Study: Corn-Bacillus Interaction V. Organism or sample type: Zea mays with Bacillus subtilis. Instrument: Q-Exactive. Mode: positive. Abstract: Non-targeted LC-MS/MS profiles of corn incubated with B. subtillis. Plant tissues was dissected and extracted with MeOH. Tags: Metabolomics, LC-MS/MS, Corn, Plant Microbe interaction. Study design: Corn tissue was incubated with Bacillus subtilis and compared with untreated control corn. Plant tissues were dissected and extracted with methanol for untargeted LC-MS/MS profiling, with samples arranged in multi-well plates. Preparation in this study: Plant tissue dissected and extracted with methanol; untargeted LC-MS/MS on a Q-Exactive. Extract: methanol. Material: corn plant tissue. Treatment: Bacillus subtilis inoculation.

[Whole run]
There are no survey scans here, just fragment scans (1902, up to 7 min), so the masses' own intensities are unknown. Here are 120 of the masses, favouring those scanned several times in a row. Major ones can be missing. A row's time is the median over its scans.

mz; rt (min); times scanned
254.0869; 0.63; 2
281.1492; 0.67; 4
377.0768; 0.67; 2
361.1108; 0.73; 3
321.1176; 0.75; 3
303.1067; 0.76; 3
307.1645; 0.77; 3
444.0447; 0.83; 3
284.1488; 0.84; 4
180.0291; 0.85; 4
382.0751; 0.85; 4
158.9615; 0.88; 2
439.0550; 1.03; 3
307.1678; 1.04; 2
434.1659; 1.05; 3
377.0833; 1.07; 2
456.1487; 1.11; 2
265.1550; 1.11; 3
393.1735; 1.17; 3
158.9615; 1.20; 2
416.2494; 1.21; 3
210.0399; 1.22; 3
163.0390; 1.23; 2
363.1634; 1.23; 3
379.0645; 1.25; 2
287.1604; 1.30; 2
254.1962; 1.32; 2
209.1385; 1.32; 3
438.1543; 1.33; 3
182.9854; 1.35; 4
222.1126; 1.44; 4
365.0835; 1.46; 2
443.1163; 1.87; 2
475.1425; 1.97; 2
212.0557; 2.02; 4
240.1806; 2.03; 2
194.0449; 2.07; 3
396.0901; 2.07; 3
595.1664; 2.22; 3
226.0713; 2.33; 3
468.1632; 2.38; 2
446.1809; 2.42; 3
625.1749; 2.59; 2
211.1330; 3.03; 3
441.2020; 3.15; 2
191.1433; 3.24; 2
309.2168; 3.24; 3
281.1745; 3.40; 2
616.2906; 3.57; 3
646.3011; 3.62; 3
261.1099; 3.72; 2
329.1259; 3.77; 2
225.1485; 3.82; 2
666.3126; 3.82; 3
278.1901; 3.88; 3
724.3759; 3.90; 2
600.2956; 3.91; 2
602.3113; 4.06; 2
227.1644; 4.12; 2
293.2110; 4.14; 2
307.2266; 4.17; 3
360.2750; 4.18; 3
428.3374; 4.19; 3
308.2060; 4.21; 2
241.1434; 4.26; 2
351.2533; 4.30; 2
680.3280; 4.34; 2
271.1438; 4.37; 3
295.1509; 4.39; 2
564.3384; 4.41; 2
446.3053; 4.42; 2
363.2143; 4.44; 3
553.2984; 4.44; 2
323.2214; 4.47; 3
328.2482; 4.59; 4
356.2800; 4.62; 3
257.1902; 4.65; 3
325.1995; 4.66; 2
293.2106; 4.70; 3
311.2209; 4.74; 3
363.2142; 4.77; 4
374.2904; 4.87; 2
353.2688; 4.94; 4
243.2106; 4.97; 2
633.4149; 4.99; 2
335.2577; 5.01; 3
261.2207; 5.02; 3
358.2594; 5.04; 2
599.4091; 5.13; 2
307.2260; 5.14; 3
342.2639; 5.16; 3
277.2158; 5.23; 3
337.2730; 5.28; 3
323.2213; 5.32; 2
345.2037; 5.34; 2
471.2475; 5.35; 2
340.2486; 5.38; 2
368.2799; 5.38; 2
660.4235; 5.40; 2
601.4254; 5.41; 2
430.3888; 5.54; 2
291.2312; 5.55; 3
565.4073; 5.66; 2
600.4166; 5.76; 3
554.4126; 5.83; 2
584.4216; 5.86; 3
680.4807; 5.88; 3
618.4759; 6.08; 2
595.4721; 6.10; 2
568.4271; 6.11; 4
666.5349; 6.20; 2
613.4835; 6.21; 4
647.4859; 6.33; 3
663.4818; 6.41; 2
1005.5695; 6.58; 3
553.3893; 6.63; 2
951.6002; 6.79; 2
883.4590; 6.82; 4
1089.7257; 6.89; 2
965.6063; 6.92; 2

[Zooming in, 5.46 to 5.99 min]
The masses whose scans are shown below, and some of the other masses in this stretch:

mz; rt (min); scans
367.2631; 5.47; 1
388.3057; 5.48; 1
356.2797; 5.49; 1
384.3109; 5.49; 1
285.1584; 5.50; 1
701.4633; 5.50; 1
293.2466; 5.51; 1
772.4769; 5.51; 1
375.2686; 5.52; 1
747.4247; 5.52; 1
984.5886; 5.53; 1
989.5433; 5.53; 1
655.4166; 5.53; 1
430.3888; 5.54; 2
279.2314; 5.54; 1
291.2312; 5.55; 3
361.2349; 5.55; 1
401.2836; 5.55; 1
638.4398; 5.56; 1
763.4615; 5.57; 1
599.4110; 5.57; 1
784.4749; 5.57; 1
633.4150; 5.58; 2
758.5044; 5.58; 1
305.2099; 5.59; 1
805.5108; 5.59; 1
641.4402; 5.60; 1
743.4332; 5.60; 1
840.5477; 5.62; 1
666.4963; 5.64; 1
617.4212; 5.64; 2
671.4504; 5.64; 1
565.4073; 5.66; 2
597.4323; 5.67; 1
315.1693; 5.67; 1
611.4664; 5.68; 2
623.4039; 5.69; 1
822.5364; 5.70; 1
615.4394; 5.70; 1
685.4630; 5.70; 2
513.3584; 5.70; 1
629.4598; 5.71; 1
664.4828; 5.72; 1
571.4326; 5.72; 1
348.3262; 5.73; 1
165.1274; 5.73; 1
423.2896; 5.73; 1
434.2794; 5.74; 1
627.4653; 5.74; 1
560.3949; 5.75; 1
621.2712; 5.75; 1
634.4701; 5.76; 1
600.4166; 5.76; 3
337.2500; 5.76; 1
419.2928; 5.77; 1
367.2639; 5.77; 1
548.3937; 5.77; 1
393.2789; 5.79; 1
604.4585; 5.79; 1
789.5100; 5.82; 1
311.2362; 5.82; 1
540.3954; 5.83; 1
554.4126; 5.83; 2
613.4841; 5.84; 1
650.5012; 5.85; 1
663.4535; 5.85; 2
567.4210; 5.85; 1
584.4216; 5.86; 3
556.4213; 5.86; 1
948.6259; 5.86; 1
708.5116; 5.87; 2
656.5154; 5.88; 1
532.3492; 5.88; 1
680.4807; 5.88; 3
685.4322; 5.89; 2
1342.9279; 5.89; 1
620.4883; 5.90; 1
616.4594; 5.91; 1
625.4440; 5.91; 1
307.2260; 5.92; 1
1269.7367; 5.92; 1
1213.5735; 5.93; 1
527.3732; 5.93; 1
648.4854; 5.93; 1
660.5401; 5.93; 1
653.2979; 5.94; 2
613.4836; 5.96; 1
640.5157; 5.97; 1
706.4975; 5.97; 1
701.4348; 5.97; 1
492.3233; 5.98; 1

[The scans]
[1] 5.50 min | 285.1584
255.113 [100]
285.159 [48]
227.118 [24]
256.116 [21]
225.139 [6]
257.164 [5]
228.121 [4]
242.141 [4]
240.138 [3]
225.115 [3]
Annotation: Likely formula C17H20N2O2 ([M+H]+, ion C17H21N2O2+). (p = 0.93).
Peak formulas, by exact mass: 225.139: C15H17N2+ (C2H4O2 lost) | 227.118: C14H15N2O+ (C3H6O lost) | 255.113: C15H15N2O2+ (C2H6 lost) | 257.164: C16H21N2O+ (CO lost) | 285.159: precursor

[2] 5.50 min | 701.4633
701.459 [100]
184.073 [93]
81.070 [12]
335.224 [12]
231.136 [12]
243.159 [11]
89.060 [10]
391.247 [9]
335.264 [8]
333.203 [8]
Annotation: Small ions: 89.060 C4H9O2+, 81.070 C6H9+.

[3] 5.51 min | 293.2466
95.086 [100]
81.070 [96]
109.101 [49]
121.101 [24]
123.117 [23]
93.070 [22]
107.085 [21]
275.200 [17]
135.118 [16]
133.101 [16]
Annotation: A weak lead: FA 18:3 methyl ester, C19H32O2, [M+H]+. (p = 0.53).
Peak formulas, by exact mass: 81.070: C6H9+ | 93.070: C7H9+ | 95.086: C7H11+ (C12H22O2 lost) | 107.085: C8H11+ (C11H22O2 lost) | 109.101: C8H13+ (C11H20O2 lost) | 123.117: C9H15+ (C10H18O2 lost)

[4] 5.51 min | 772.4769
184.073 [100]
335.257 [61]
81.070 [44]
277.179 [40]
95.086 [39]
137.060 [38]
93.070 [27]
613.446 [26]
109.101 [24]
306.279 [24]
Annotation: Best ion formula, uncertain: C40H71NO11P+. (p = 0.52).
Peak formulas, by exact mass: 81.070: C6H9+ | 93.070: C7H9+ | 95.086: C7H11+ | 109.101: C8H13+ | 137.060: C8H9O2+ | 184.073: C5H15NO4P+ | 277.179: C17H25O3+ | 306.279: C20H36NO+ | 335.257: C21H35O3+

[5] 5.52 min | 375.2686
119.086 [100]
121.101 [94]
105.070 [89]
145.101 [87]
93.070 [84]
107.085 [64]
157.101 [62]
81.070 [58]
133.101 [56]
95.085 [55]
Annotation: Best ion formula, uncertain: C27H35O+. (p = 0.74).
Possible structures (probability): 3-hydroxy-10'-apo-alpha-carotenal, CC(C=CC=O)=CC=CC=C(C)C=CC=C(C)C=CC1C(C)=CC(O)CC1(C)C as [M+H-H2O]+: 13% | CC(C=CC=O)=CC=CC=C(C)C=CC=C(C)C=CC1C(C)=CC=CC1(C)C as [M+H]+ (in silico): 9% | none of these: 78%
Peak formulas, by exact mass: 81.070: C6H9+ | 93.070: C7H9+ | 95.085: C7H11+ | 105.070: C8H9+ | 107.085: C8H11+ | 119.086: C9H11+ | 145.101: C11H13+ | 157.101: C12H13+

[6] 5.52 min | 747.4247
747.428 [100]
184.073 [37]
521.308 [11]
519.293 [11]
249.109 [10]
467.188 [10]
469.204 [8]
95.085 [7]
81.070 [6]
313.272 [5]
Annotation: Small ions: 95.085 C7H11+, 81.070 C6H9+.

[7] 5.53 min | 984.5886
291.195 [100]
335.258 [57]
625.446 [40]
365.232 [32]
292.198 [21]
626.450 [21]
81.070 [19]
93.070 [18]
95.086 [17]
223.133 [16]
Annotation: Small ions: 95.086 C7H11+, 93.070 C7H9+, 81.070 C6H9+.

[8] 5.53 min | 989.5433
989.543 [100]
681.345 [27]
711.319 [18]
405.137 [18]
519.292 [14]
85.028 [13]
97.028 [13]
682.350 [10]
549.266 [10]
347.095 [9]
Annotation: Best ion formula, uncertain: C51H82NaO17+. (p = 0.62).
Peak formulas, by exact mass: 85.028: C4H5O2+ | 97.028: C5H5O2+ | 549.266: C27H42NaO10+ | 989.543: precursor

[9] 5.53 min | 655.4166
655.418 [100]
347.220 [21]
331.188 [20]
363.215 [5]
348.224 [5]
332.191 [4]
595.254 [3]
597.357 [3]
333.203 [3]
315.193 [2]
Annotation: Best ion formula, uncertain: C37H60NaO8+. This ion alone may not settle the call. (p = 0.62).
Peak formulas, by exact mass: 315.193: C18H28NaO3+ | 331.188: C18H28NaO4+ | 333.203: C18H30NaO4+ | 655.418: precursor

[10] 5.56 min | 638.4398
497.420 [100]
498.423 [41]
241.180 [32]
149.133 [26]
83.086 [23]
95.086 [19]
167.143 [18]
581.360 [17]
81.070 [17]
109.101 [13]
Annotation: The ion is C32H65NO9P+. (p = 1.00).
Peak formulas, by exact mass: 81.070: C6H9+ | 83.086: C6H11+ | 95.086: C7H11+ | 109.101: C8H13+ | 149.133: C11H17+ | 167.143: C11H19O+ | 241.180: C14H25O3+ | 497.420: C30H57O5+ (C2H8NO4P lost)

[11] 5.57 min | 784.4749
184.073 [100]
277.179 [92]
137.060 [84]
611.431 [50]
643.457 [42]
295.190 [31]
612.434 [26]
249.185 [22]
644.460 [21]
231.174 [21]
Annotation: Mass differences fit C2H8NO4P to 643.457.

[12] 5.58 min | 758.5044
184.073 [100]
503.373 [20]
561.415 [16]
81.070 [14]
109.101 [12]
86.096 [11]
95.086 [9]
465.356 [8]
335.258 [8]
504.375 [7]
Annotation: Small ions: 109.101 C8H13+, 95.086 C7H11+, 86.096 C5H12N+, 81.070 C6H9+.

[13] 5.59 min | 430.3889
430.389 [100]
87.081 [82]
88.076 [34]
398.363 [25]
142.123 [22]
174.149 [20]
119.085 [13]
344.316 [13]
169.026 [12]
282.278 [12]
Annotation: Best ion formula, uncertain: C25H52NO4+. (p = 0.59).
Peak formulas, by exact mass: 87.081: C5H11O+ | 88.076: C4H10NO+ | 119.085: C9H11+ | 142.123: C8H16NO+ | 174.149: C9H20NO2+ | 282.278: C18H36NO+ (C7H16O3 lost) | 344.316: C20H42NO3+ (C5H10O lost) | 398.363: C24H48NO3+ (CH4O lost) | 430.389: precursor

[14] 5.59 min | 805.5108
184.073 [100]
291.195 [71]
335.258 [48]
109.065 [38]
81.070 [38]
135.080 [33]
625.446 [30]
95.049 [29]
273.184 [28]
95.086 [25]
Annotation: Mass differences fit C6H12O6 to 625.446. Small ions: 95.086 C7H11+, 81.070 C6H9+.

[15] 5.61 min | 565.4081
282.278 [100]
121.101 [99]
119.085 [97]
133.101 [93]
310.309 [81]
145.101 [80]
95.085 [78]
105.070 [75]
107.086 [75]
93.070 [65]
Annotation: Likely formula C40H52O2 ([M+H]+, ion C40H53O2+). (p = 0.77).
Possible structures for C40H52O2 [M+H]+ (probability): Alloxanthin, CC(C#CC1=C(C)CC(O)CC1(C)C)=CC=CC(C)=CC=CC=C(C)C=CC=C(C)C#CC1=C(C)CC(O)CC1(C)C: 15% | none of these: 85%
Peak formulas, by exact mass: 93.070: C7H9+ | 95.085: C7H11+ | 105.070: C8H9+ | 107.086: C8H11+ | 119.085: C9H11+ | 145.101: C11H13+

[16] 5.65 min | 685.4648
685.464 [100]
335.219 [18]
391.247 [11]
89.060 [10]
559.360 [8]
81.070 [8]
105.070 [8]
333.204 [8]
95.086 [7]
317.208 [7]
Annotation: Best ion formula, uncertain: C39H66NaO8+. (p = 0.63).
Peak formulas, by exact mass: 81.070: C6H9+ | 95.086: C7H11+ | 105.070: C8H9+ | 317.208: C18H30NaO3+ | 333.204: C18H30NaO4+ | 335.219: C18H32NaO4+ | 685.464: precursor

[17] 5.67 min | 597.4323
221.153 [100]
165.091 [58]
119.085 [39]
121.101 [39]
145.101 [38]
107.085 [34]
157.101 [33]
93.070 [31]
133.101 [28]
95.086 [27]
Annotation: Small ions: 157.101 C12H13+, 145.101 C11H13+, 119.085 C9H11+, 107.085 C8H11+, 95.086 C7H11+, 93.070 C7H9+. Formula candidates: C41H57O3+ 0.19; C34H61O8+ 0.10. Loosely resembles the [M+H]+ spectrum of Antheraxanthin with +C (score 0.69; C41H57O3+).

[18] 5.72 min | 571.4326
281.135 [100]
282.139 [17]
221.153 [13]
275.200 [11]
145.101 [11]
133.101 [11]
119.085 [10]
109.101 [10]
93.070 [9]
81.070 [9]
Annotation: Small ions: 145.101 C11H13+, 119.085 C9H11+, 109.101 C8H13+, 93.070 C7H9+, 81.070 C6H9+. Formula candidates: C31H59N2O7+ 0.23.

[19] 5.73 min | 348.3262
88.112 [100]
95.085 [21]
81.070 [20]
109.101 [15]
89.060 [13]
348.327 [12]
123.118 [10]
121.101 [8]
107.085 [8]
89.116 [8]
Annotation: The ion is C23H42NO+. (p = 1.00).
Peak formulas, by exact mass: 81.070: C6H9+ | 88.112: C5H14N+ | 95.085: C7H11+ | 107.085: C8H11+ | 109.101: C8H13+ | 348.327: precursor

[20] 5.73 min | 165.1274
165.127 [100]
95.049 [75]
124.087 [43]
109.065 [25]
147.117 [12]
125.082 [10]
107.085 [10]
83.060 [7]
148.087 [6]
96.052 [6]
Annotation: The ion is C11H17O+. (p = 1.00).
Peak formulas, by exact mass: 95.049: C6H7O+ (C5H10 lost) | 107.085: C8H11+ (C3H6O lost) | 109.065: C7H9O+ (C4H8 lost) | 147.117: C11H15+ (H2O lost) | 165.127: precursor

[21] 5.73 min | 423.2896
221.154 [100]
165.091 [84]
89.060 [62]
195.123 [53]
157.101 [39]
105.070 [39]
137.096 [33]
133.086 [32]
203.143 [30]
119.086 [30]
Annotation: The ion is C28H39O3+. (p = 0.93).
Peak formulas, by exact mass: 105.070: C8H9+ | 119.086: C9H11+ | 137.096: C9H13O+ | 157.101: C12H13+ | 165.091: C10H13O2+ | 203.143: C14H19O+ | 221.154: C14H21O2+

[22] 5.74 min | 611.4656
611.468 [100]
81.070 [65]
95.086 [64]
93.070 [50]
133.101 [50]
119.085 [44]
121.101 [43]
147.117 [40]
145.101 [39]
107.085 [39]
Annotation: The ion is C39H63O5+. (p = 0.99).
Peak formulas, by exact mass: 81.070: C6H9+ | 93.070: C7H9+ | 95.086: C7H11+ | 107.085: C8H11+ | 119.085: C9H11+ | 145.101: C11H13+ | 147.117: C11H15+ | 611.468: precursor

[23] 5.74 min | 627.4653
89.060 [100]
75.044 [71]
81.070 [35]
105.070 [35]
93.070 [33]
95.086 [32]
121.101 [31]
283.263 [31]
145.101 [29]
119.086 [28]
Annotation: Precursor ion composition C39H63O6+; no structure assigned.
Peak formulas, by exact mass: 75.044: C3H7O2+ | 81.070: C6H9+ | 93.070: C7H9+ | 95.086: C7H11+ | 105.070: C8H9+ | 119.086: C9H11+ | 145.101: C11H13+ | 283.263: C18H35O2+

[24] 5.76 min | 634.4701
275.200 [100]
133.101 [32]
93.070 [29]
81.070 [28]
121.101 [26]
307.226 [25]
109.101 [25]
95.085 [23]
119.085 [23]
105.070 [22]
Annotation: Best ion formula, uncertain: C37H64NO7+. (p = 0.60).
Peak formulas, by exact mass: 81.070: C6H9+ | 93.070: C7H9+ | 95.085: C7H11+ | 105.070: C8H9+ | 109.101: C8H13+ | 119.085: C9H11+ | 275.200: C18H27O2+ | 307.226: C19H31O3+

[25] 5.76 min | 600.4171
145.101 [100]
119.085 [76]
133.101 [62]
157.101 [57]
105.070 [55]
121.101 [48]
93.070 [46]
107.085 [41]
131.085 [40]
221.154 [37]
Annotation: Best ion formula, uncertain: C40H55O4+. What was isolated is the M+1 isotope of that ion. (p = 0.63)

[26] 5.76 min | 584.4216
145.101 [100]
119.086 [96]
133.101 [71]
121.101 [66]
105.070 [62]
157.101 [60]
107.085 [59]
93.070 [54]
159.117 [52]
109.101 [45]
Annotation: Small ions: 159.117 C12H15+, 157.101 C12H13+, 145.101 C11H13+, 119.086 C9H11+, 109.101 C8H13+, 107.085 C8H11+, 105.070 C8H9+, 93.070 C7H9+.

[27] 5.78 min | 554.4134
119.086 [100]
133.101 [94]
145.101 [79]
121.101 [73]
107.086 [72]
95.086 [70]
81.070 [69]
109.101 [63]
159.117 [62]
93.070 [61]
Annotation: Small ions: 159.117 C12H15+, 145.101 C11H13+, 119.086 C9H11+, 109.101 C8H13+, 107.086 C8H11+, 95.086 C7H11+, 93.070 C7H9+, 81.070 C6H9+.

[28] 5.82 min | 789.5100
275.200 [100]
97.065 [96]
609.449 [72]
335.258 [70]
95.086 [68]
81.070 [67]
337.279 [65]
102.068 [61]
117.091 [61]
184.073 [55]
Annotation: Mass differences fit C6H12O6 to 609.449. Small ions: 95.086 C7H11+, 81.070 C6H9+.

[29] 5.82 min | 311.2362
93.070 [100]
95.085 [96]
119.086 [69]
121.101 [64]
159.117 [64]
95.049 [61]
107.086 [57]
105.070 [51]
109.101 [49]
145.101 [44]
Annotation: The ion is C22H31O+. (p = 0.99).
Possible structures (probability): Desogestrel, C#CC1(O)CCC2C3CCC4=CCCCC4C3C(=C)CC21CC as [M+H]+: 7% | CC(C=CC=C(C)C1=CC2=C(C)CCCC2(C)CCC1)=CC=O as [M+H]+: 7% | CC(C=CC=C(C)C1=CC2=C(CCC1)CCCC2(C)C)=CC=O as [M+H]+: 6% | CC12Cc3cocc3CC1CCC1C2CCC2(C)C1CCC2(C)O as [M+H-H2O]+: 4% | none of these: 76%
Peak formulas, by exact mass: 93.070: C7H9+ | 95.049: C6H7O+ | 95.085: C7H11+ | 105.070: C8H9+ | 107.086: C8H11+ | 109.101: C8H13+ | 119.086: C9H11+ (C13H20O lost) | 145.101: C11H13+ (C11H18O lost) | 159.117: C12H15+ (C10H16O lost)

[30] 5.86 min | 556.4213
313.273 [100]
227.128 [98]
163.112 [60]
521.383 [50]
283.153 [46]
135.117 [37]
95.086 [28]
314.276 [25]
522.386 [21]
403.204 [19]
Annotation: Mass differences fit H2O + NH3 to 521.383. Small ions: 135.117 C10H15+, 95.086 C7H11+. Formula candidates: C31H58NO7+ 0.42.

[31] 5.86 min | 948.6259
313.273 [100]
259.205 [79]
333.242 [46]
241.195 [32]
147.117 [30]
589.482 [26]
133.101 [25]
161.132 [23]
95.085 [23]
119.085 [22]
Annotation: Small ions: 161.132 C12H17+, 147.117 C11H15+, 119.085 C9H11+, 95.085 C7H11+.

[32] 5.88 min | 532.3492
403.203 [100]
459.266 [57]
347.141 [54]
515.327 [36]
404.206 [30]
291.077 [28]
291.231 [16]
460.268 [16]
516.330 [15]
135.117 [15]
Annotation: Small ions: 135.117 C10H15+.

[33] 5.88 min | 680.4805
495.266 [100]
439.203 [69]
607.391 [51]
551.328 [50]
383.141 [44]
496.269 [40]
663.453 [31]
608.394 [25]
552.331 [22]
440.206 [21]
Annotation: [M+NH4]+ of C42H63O4P, probably Tris(2,4-di-tert-butylphenyl)phosphate, CC(C)(C)c1ccc(OP(=O)(Oc2ccc(C(C)(C)C)cc2C(C)(C)C)Oc2ccc(C(C)(C)C)cc2C(C)(C)C)c(C(C)(C)C)c1. (p = 0.85).
Possible structures for C42H63O4P [M+NH4]+ (probability): Tris(2,4-di-tert-butylphenyl)phosphate, CC(C)(C)c1ccc(OP(=O)(Oc2ccc(C(C)(C)C)cc2C(C)(C)C)Oc2ccc(C(C)(C)C)cc2C(C)(C)C)c(C(C)(C)C)c1: 85% | none of these: 15%
Peak formulas, by exact mass: 383.141: C22H24O4P+ | 439.203: C26H32O4P+ | 495.266: C30H40O4P+ (C12H27N lost) | 551.328: C34H48O4P+ (C8H19N lost) | 607.391: C38H56O4P+ (C4H11N lost) | 663.453: C42H64O4P+ (NH3 lost)

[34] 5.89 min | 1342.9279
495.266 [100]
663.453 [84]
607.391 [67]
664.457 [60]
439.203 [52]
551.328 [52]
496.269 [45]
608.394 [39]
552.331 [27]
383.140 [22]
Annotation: Elutes with scan 33, and the two masses fit one molecule, C42H63O4P, as [M+NH4]+ there and [2M+NH4]+ here. So this ion is probably C84H130NO8P2+.

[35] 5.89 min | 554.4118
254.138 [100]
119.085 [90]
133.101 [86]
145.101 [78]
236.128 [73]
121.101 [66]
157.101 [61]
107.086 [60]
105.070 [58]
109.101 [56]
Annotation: Small ions: 157.101 C12H13+, 145.101 C11H13+, 119.085 C9H11+, 109.101 C8H13+, 107.086 C8H11+, 105.070 C8H9+.

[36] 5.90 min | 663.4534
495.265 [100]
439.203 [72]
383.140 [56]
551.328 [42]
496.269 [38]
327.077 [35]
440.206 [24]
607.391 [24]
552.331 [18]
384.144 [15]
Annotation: Appears at about the same time as scan 33, and together they fit one molecule, C42H63O4P, as [M+NH4]+ there and [M+H]+ here. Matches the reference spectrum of Tris(2,4-di-tert-butylphenyl)phosphate. Formula C42H63O4P, ion [M+H]+, structure CC(C)(C)c1ccc(OP(=O)(Oc2ccc(C(C)(C)C)cc2C(C)(C)C)Oc2ccc(C(C)(C)C)cc2C(C)(C)C)c(C(C)(C)C)c1. Isomers are not excluded.
Peak formulas, by exact mass: 327.077: C18H16O4P+ | 383.140: C22H24O4P+ | 439.203: C26H32O4P+ | 495.265: C30H40O4P+ (C12H24 lost) | 551.328: C34H48O4P+ (C8H16 lost) | 607.391: C38H56O4P+ (C4H8 lost)

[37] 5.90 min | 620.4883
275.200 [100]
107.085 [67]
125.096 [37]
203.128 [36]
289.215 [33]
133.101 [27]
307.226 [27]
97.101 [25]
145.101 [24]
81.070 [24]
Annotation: Best ion formula, uncertain: C37H66NO6+. (p = 0.56).
Peak formulas, by exact mass: 81.070: C6H9+ | 97.101: C7H13+ | 107.085: C8H11+ | 125.096: C8H13O+ | 145.101: C11H13+ | 203.128: C10H19O4+ | 275.200: C18H27O2+ | 289.215: C19H29O2+ | 307.226: C19H31O3+

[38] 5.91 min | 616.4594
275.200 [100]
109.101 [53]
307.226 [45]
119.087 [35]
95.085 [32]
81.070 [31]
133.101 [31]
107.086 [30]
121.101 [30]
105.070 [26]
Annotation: Small ions: 109.101 C8H13+, 107.086 C8H11+, 105.070 C8H9+, 95.085 C7H11+, 81.070 C6H9+. Formula candidates: C37H62NO6+ 0.19. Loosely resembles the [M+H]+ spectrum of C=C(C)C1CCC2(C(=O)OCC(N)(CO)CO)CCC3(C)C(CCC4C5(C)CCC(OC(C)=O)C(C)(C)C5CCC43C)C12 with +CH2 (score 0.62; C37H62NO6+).

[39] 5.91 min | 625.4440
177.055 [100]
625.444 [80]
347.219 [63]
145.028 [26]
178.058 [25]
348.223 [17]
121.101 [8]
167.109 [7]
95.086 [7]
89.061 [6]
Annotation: Likely formula C37H62O6 ([M+Na]+, ion C37H62NaO6+). (p = 0.71).
Peak formulas, by exact mass: 95.086: C7H11+ | 145.028: C9H5O2+ | 177.055: C10H9O3+ | 347.219: C19H32NaO4+ | 625.444: precursor

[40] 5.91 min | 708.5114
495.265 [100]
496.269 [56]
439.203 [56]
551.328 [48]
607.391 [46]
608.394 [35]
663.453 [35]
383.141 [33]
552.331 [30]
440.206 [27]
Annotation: Mass differences fit C2H7N to 663.453. Formula candidates: C37H76NO7P2+ 0.13.

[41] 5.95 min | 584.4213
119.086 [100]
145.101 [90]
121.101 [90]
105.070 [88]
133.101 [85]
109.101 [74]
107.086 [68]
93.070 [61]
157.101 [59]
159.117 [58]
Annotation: Small ions: 159.117 C12H15+, 157.101 C12H13+, 145.101 C11H13+, 119.086 C9H11+, 109.101 C8H13+, 107.086 C8H11+, 105.070 C8H9+, 93.070 C7H9+.

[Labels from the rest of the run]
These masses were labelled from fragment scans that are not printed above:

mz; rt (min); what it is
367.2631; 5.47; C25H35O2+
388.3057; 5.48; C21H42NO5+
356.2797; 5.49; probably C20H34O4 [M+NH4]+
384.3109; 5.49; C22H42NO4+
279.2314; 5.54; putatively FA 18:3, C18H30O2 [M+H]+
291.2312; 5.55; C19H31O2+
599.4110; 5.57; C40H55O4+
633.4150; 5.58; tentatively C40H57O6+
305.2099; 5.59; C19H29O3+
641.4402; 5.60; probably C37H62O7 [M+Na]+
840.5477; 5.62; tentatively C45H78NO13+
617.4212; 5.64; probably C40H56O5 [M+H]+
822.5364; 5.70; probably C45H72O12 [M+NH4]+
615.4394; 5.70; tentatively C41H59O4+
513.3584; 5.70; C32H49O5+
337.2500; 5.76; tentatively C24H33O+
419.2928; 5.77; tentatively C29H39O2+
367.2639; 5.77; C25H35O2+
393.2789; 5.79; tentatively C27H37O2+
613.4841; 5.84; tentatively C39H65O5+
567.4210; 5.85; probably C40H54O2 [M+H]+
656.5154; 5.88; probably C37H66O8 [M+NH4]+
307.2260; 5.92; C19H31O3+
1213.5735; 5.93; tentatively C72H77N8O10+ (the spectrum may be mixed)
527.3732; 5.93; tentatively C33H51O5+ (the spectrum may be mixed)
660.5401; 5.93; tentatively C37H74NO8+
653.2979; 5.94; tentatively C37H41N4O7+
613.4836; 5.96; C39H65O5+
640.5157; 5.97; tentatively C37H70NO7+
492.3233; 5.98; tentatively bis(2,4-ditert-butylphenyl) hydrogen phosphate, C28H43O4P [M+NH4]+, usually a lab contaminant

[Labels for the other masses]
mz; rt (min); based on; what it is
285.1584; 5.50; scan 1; probably C17H20N2O2 [M+H]+
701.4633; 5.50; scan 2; not assigned
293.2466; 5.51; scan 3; tentatively FA 18:3 methyl ester, C19H32O2 [M+H]+
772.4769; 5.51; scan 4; tentatively C40H71NO11P+
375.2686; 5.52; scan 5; tentatively C27H35O+
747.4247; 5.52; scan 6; not assigned
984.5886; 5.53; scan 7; not assigned
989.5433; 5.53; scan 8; tentatively C51H82NaO17+
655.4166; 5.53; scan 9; tentatively C37H60NaO8+
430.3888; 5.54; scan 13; tentatively C25H52NO4+
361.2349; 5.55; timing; probably [M+Na]+ of the molecule that gives 356.2797 (C20H34O4)
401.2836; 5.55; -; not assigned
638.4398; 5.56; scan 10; C32H65NO9P+
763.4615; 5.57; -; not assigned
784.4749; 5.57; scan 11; not assigned
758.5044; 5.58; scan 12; not assigned
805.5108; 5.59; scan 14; not assigned
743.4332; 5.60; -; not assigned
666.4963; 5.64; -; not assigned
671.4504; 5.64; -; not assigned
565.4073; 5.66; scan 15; probably C40H52O2 [M+H]+
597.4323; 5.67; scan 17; not assigned
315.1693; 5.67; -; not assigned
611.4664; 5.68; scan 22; C39H63O5+
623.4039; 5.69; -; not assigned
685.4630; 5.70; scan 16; tentatively C39H66NaO8+
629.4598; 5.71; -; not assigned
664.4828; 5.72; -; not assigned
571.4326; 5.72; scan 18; not assigned
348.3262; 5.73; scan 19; C23H42NO+
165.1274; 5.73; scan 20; C11H17O+
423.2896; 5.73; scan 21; C28H39O3+
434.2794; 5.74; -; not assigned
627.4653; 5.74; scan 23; C39H63O6+
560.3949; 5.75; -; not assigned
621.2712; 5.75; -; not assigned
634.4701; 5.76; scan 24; tentatively C37H64NO7+
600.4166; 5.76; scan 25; perhaps an isotope peak of C40H55O4+
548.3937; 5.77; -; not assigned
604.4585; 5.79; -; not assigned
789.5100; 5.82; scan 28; not assigned
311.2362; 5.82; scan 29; C22H31O+
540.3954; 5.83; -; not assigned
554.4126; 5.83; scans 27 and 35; not assigned
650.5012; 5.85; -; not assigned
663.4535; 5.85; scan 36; putatively Tris(2,4-di-tert-butylphenyl)phosphate, C42H63O4P [M+H]+, usually a lab contaminant
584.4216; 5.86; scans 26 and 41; not assigned
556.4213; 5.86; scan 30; not assigned
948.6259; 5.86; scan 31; not assigned
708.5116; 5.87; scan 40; not assigned
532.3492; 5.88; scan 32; not assigned
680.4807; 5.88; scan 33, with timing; probably [M+NH4]+ of the molecule that gives 663.4535 (putatively Tris(2,4-di-tert-butylphenyl)phosphate), usually a lab contaminant
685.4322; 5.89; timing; probably [M+Na]+ of the molecule that gives 663.4535 (putatively Tris(2,4-di-tert-butylphenyl)phosphate), usually a lab contaminant
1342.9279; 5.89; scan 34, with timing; probably [2M+NH4]+ of the molecule that gives 663.4535 (putatively Tris(2,4-di-tert-butylphenyl)phosphate), usually a lab contaminant
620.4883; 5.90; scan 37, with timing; probably [M+NH4]+ of the molecule that gives 625.4440 (C37H62O6)
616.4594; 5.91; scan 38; not assigned
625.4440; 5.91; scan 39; probably C37H62O6 [M+Na]+
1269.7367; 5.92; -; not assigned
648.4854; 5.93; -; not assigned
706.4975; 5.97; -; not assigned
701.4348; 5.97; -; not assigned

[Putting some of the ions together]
- At 5.49 min, 2 masses probably come from one molecule, C20H34O4: 356.2797 [M+NH4]+ and 361.2349 [M+Na]+.
- At 5.85 min, 4 masses probably come from one molecule, putatively Tris(2,4-di-tert-butylphenyl)phosphate (C42H63O4P), usually a lab contaminant: 663.4535 [M+H]+, 685.4322 [M+Na]+, 680.4807 [M+NH4]+ and 1342.9279 [2M+NH4]+.
- At 5.91 min, 2 masses probably come from one molecule, C37H62O6: 625.4440 [M+Na]+ and 620.4883 [M+NH4]+.